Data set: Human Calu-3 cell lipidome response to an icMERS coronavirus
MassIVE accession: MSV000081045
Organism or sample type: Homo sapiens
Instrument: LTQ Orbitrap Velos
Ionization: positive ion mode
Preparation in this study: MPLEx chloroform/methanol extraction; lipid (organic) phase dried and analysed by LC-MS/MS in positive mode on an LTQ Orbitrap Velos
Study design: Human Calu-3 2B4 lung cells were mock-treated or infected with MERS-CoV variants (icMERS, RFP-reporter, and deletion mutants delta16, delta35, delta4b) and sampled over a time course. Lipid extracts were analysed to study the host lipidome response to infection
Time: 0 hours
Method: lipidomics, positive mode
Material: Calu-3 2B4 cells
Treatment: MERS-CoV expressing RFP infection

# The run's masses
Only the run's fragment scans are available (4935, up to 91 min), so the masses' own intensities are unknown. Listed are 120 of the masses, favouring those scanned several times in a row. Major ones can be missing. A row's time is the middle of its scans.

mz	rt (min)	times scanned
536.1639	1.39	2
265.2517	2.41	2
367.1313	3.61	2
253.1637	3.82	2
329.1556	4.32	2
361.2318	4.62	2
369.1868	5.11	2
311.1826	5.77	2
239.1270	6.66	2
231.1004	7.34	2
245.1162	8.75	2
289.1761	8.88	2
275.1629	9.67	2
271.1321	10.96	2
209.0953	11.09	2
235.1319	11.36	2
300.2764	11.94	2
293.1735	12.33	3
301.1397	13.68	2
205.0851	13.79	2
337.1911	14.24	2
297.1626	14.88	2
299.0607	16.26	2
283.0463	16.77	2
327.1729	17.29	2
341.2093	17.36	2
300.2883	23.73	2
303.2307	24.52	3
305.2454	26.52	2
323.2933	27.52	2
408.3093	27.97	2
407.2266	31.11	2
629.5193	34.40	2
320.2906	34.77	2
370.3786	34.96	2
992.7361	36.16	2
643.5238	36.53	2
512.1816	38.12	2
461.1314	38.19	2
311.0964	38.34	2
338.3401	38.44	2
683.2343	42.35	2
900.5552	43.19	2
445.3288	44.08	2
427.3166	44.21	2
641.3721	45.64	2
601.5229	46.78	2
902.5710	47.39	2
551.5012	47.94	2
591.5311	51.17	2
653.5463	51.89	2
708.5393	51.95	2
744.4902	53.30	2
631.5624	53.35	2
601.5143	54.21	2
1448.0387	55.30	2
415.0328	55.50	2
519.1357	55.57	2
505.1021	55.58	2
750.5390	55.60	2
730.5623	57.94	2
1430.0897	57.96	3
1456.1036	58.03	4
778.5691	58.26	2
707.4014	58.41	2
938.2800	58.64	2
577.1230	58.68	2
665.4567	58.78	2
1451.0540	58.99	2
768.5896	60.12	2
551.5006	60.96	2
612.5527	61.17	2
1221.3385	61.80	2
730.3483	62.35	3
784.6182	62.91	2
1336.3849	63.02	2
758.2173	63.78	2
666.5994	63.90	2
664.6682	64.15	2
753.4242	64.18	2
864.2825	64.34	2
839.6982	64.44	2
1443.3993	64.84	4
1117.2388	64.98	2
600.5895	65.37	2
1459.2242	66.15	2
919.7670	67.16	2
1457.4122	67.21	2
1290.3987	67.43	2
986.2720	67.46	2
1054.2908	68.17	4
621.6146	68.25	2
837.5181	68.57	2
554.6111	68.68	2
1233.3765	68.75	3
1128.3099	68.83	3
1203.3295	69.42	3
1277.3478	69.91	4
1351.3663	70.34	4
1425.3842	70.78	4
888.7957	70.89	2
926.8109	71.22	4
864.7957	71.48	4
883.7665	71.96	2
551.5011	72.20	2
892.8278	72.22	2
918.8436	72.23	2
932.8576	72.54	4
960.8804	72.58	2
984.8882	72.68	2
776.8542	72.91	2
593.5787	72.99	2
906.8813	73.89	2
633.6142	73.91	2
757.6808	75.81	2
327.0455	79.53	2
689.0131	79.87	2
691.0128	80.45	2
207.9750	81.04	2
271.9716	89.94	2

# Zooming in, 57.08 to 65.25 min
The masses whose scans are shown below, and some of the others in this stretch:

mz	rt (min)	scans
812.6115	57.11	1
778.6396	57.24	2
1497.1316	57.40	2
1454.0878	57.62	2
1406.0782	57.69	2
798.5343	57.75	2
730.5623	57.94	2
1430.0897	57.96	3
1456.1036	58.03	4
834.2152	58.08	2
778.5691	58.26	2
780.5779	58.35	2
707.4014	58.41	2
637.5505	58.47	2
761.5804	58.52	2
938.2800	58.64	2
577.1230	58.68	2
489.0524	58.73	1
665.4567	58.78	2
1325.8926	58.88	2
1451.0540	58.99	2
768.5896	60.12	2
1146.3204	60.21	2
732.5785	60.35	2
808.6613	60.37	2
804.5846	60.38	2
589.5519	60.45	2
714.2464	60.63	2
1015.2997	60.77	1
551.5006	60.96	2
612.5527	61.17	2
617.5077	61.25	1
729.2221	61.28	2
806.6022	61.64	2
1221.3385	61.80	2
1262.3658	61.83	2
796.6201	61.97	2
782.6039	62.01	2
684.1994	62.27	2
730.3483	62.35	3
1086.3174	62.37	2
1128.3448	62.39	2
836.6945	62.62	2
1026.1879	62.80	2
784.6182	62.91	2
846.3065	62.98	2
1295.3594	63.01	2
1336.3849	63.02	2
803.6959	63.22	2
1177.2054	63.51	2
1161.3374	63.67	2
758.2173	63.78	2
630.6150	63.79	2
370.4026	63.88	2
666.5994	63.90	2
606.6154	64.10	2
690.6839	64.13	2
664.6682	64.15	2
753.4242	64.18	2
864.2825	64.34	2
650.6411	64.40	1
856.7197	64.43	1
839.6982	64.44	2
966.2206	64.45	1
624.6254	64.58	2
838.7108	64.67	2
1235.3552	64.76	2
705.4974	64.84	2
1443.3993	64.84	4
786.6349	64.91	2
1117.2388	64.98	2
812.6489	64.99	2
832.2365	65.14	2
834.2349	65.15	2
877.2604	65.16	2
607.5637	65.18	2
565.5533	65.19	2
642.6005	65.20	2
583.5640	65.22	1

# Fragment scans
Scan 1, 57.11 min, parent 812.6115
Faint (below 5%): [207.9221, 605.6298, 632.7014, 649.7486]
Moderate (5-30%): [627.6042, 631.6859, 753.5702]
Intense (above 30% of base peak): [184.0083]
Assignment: Tentative composition C46H87NO8P+.

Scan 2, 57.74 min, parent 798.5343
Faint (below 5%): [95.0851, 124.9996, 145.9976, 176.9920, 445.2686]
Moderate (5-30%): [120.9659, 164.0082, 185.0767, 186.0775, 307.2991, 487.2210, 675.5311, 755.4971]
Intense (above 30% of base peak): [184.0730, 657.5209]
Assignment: The ion is C45H78NNaO7P+.
Fragment ions: 145.9976 C2H6NNaO3P+; 164.0082 C2H8NNaO4P+; 176.9920 C3H7NaO5P+; 307.2991 C21H39O+; 487.2210 C25H37NaO6P+; 755.4971 C43H73NaO7P+ loss of C2H5N

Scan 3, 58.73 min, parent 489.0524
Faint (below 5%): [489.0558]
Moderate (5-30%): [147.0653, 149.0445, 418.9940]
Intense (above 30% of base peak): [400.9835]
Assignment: Tentative formulas, best first: C15H23O14P2+ 0.10.

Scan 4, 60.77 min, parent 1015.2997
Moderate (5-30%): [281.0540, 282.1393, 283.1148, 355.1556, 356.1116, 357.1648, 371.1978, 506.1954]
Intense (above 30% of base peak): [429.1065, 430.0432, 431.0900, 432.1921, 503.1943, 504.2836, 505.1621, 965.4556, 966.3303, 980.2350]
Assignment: Tentative composition C46H56NaO24+.
Fragment ions: 282.1393 C22H18+•; 283.1148 C12H20NaO6+; 357.1648 C28H21+; 371.1978 C24H28NaO2+; 429.1065 C11H25O17+; 432.1921 C27H28O5+•; 504.2836 C30H41NaO5+•

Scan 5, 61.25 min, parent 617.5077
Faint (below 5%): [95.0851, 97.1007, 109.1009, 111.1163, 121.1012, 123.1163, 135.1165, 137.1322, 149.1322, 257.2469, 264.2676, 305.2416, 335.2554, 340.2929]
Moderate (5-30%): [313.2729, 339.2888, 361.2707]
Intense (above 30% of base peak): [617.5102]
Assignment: Tentative composition C37H70NaO5+.
Fragment ions: 95.0851 C7H11+; 97.1007 C7H13+; 109.1009 C8H13+; 111.1163 C8H15+; 121.1012 C9H13+; 123.1163 C9H15+; 135.1165 C10H15+; 149.1322 C11H17+; 257.2469 C16H33O2+; 313.2729 C19H37O3+; 335.2554 C19H36NaO3+; 339.2888 C21H39O3+; 361.2707 C21H38NaO3+; 617.5102 precursor

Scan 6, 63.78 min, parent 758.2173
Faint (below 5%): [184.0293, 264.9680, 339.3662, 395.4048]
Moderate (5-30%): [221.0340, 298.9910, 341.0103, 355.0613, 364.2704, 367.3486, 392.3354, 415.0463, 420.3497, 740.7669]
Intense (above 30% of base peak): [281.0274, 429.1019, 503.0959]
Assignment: Reads as siloxane background ion. This scan alone may not settle the call.

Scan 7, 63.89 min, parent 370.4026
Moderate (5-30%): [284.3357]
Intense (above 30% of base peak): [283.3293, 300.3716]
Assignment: The ion is C24H52NO+. This scan alone may not settle the call. Some main peaks are unassigned, so the spectrum may be mixed.

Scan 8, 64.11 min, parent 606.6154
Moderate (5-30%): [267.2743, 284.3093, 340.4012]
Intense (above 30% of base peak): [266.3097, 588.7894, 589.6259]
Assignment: The ion is C40H80NO2+. This scan alone may not settle the call. Some main peaks are unassigned, so the spectrum may be mixed.

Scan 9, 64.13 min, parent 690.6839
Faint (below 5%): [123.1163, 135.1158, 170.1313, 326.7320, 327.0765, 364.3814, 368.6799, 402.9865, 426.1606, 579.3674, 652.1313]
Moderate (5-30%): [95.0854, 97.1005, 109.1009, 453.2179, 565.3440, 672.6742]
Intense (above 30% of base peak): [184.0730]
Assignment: Low-mass fragments fit 109.1009 C8H13+, 97.1005 C7H13+, 95.0854 C7H11+.

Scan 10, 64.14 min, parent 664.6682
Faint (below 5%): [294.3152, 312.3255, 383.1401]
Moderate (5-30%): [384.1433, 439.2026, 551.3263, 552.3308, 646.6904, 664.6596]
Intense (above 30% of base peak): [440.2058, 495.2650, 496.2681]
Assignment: Reads as inorganic or metal-containing ion. This scan alone may not settle the call.

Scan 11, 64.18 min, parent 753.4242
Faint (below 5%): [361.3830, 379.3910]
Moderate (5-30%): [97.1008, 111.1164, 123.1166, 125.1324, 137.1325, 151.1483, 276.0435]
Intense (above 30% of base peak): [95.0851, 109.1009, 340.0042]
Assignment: Low-mass fragments fit 151.1483 C11H19+, 137.1325 C10H17+, 125.1324 C9H17+, 123.1166 C9H15+, 111.1164 C8H15+, 109.1009 C8H13+, 97.1008 C7H13+, 95.0851 C7H11+.

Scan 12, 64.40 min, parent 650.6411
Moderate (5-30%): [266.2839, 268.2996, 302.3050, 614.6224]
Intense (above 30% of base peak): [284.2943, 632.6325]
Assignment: Tentatively the lipid Cer 42:1;O2 (C42H83NO3, [M+H]+).
Fragment ions: 266.2839 C18H36N+; 268.2996 C18H38N+; 284.2943 C18H38NO+; 302.3050 C18H40NO2+; 614.6224 C42H80NO+ loss of 2 H2O; 632.6325 C42H82NO2+ loss of H2O

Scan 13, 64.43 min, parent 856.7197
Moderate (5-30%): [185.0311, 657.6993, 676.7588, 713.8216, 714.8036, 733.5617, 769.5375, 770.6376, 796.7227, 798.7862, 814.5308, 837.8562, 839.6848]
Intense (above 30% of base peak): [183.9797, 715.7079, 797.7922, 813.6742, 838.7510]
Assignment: Tentative composition C50H98NO9+. This scan alone may not settle the call. Some main peaks are unassigned, so the spectrum may be mixed.

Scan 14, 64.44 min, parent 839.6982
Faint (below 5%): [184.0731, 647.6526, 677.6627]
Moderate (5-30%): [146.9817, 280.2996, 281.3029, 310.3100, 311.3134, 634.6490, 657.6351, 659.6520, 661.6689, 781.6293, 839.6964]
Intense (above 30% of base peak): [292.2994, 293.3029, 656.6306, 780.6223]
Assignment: Tentatively the lipid SM 42:0;O2 (C47H97N2O6P, [M+Na]+).
Fragment ions: 146.9817 C2H5NaO4P+; 280.2996 C19H38N+; 292.2994 C20H38N+; 310.3100 C20H40NO+; 634.6490 C42H84NO2+; 780.6223 C44H88NNaO6P+ loss of C3H9N; 839.6964 precursor

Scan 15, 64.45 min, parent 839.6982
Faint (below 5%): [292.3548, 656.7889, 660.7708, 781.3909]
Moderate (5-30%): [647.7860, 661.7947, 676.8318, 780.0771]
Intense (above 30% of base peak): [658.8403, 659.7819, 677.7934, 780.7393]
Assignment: Tentative composition C47H97N2NaO6P+. This scan alone may not settle the call. Some main peaks are unassigned, so the spectrum may be mixed.

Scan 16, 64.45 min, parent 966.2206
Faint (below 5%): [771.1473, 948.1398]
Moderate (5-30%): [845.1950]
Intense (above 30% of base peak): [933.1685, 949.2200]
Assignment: Reads as siloxane background ion. This scan alone may not settle the call.

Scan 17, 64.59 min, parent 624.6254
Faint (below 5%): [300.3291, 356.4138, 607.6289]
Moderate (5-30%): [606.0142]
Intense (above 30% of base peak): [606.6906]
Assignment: The ion is C40H82NO3+. This scan alone may not settle the call.

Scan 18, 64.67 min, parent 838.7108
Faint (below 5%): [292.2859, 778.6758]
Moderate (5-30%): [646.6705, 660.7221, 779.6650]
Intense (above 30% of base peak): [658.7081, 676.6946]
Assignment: The ion is C50H96NO8+. This scan alone may not settle the call.

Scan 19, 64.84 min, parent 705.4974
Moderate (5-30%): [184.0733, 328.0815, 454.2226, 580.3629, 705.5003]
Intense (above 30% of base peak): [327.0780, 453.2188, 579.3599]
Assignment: Tentative composition C45H70O4P+.
Fragment ions: 327.0780 C18H16O4P+; 453.2188 C27H34O4P+; 579.3599 C36H52O4P+; 705.5003 precursor
Candidates for C45H69O4P [M+H]+, with the chance of each: tris(2-nonylphenyl) phosphate, CCCCCCCCCc1ccccc1OP(=O)(Oc1ccccc1CCCCCCCCC)Oc1ccccc1CCCCCCCCC: 0.09; tris[2-(7-methyloctyl)phenyl] phosphate, CC(C)CCCCCCc1ccccc1OP(=O)(Oc1ccccc1CCCCCCC(C)C)Oc1ccccc1CCCCCCC(C)C: 0.07; tris(4-nonylphenyl) phosphate, CCCCCCCCCc1ccc(OP(=O)(Oc2ccc(CCCCCCCCC)cc2)Oc2ccc(CCCCCCCCC)cc2)cc1: 0.07; CCCCCCC(C)(C)c1ccc(OP(=O)(Oc2ccc(C(C)(C)CCCCCC)cc2)Oc2ccc(C(C)(C)CCCCCC)cc2)cc1 (in silico): 0.04; other: 0.73

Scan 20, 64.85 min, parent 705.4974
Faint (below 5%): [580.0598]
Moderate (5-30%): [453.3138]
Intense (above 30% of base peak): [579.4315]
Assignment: Tentative composition C45H70O4P+. This scan alone may not settle the call.
Candidates for C45H69O4P [M+H]+, with the chance of each: tris(4-nonylphenyl) phosphate, CCCCCCCCCc1ccc(OP(=O)(Oc2ccc(CCCCCCCCC)cc2)Oc2ccc(CCCCCCCCC)cc2)cc1: 0.05; tris(2-nonylphenyl) phosphate, CCCCCCCCCc1ccccc1OP(=O)(Oc1ccccc1CCCCCCCCC)Oc1ccccc1CCCCCCCCC: 0.05; other: 0.90

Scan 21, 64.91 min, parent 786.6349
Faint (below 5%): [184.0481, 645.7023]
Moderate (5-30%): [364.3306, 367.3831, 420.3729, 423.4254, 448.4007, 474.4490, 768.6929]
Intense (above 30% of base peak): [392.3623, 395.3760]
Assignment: The ion is C45H89NO7P+. This scan alone may not settle the call.

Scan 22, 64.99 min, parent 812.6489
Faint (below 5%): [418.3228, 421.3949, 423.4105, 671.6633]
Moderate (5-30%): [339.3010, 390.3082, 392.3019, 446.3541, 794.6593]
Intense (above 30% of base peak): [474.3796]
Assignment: The ion is C47H91NO7P+. This scan alone may not settle the call.

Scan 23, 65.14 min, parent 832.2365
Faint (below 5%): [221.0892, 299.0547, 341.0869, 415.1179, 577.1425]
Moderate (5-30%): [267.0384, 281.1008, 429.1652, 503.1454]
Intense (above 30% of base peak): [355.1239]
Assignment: Reads as siloxane background ion. This scan alone may not settle the call.

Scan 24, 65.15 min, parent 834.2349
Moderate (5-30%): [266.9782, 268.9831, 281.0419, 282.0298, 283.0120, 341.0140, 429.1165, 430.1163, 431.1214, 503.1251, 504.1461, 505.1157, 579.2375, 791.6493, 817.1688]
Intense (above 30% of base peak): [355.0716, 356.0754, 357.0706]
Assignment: Reads as siloxane background ion. This scan alone may not settle the call.

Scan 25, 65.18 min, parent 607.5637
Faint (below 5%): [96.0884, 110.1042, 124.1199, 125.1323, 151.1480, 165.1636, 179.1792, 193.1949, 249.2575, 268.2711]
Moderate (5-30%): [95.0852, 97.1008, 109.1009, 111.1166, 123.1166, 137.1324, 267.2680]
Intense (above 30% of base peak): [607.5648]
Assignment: The ion is C39H75O4+.
Fragment ions: 95.0852 C7H11+; 97.1008 C7H13+; 109.1009 C8H13+; 111.1166 C8H15+; 123.1166 C9H15+; 125.1323 C9H17+; 137.1324 C10H17+; 151.1480 C11H19+; 165.1636 C12H21+; 249.2575 C18H33+; 267.2680 C18H35O+; 607.5648 precursor

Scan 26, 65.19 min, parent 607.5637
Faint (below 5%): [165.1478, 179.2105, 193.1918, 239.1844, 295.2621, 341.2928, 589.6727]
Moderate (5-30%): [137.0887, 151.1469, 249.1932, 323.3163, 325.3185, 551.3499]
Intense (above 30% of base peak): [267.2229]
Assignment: The ion is C39H75O4+. This scan alone may not settle the call.

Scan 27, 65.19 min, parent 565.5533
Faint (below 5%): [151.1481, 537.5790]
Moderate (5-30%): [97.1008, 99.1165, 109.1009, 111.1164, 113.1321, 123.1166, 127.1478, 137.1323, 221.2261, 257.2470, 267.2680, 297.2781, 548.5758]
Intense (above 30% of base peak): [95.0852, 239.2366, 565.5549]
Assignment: Tentative formulas, best first: C37H73O3+ 0.84. The first would be C37H72O3 as [M+H]+. Assuming C37H73O3+: peaks explained: 297.2781 C19H37O2+, 267.2680 C18H35O+, 257.2470 C16H33O2+, 239.2366 C16H31O+, 221.2261 C16H29+, 151.1481 C11H19+, 137.1323 C10H17+, 127.1478 C9H19+, 123.1166 C9H15+, 113.1321 C8H17+, 111.1164 C8H15+, 109.1009 C8H13+, 99.1165 C7H15+, 97.1008 C7H13+, 95.0852 C7H11+.

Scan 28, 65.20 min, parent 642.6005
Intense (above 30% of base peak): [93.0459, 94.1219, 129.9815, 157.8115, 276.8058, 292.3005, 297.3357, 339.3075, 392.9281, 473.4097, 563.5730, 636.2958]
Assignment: Tentative composition C39H80NO5+.

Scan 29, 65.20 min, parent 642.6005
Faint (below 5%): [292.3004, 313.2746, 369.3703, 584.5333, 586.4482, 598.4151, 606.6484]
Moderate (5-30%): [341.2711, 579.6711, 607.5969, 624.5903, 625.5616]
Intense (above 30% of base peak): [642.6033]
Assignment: Tentative composition C39H80NO5+.

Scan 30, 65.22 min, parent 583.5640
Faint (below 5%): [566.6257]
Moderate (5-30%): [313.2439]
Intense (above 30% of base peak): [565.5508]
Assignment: Tentative composition C37H75O4+. This scan alone may not settle the call.

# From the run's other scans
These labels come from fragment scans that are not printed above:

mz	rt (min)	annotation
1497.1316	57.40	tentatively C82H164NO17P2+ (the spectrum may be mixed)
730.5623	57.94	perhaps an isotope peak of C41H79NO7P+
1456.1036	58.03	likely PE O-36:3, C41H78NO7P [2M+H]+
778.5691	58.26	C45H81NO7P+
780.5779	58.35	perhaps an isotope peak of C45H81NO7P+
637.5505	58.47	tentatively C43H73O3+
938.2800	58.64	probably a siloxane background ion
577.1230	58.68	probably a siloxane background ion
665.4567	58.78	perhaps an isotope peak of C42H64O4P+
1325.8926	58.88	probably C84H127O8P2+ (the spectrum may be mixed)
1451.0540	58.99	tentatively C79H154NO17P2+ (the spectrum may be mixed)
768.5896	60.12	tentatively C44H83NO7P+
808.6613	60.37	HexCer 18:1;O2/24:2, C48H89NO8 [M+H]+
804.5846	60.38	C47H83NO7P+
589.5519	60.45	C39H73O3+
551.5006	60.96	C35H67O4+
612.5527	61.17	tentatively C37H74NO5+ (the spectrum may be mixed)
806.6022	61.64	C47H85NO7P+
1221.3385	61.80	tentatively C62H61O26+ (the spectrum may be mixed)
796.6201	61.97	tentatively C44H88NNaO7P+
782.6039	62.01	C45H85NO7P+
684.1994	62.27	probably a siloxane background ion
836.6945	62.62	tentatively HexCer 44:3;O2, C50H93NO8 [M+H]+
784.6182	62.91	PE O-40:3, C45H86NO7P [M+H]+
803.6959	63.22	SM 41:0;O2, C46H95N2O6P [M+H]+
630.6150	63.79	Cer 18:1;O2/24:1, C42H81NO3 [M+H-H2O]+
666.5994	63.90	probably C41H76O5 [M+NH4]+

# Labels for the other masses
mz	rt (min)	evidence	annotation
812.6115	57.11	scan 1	tentatively C46H87NO8P+
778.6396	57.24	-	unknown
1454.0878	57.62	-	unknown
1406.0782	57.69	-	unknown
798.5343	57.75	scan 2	C45H78NNaO7P+
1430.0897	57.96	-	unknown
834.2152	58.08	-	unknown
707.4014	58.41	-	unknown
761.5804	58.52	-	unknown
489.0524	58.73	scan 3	unknown
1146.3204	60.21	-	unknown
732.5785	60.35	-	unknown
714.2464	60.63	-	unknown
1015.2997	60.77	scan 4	tentatively C46H56NaO24+
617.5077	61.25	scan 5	tentatively C37H70NaO5+
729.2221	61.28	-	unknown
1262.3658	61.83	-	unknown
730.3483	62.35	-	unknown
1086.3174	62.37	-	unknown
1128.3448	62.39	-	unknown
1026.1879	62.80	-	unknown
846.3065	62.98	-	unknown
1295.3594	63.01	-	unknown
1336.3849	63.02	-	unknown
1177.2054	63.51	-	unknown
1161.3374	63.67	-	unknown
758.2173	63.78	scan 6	probably a siloxane background ion
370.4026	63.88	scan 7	probably C24H52NO+ (the spectrum may be mixed)
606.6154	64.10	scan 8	probably C40H80NO2+ (the spectrum may be mixed)
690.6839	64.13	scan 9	unknown
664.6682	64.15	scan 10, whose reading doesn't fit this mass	unknown
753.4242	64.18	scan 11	unknown
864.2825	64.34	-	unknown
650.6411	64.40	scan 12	tentatively Cer 42:1;O2, C42H83NO3 [M+H]+
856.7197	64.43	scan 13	tentatively C50H98NO9+ (the spectrum may be mixed)
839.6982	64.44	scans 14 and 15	tentatively SM 42:0;O2, C47H97N2O6P [M+Na]+
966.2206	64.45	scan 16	probably a siloxane background ion
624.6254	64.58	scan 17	probably C40H82NO3+
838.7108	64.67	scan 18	probably C50H96NO8+
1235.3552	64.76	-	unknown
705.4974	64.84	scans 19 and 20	tentatively C45H70O4P+
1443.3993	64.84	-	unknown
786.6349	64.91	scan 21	probably C45H89NO7P+
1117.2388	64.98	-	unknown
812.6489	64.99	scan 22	probably C47H91NO7P+
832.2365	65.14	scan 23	probably a siloxane background ion
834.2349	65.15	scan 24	probably a siloxane background ion
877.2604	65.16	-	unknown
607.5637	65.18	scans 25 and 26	C39H75O4+
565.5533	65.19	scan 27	unknown
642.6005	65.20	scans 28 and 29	tentatively C39H80NO5+
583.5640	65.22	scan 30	tentatively C37H75O4+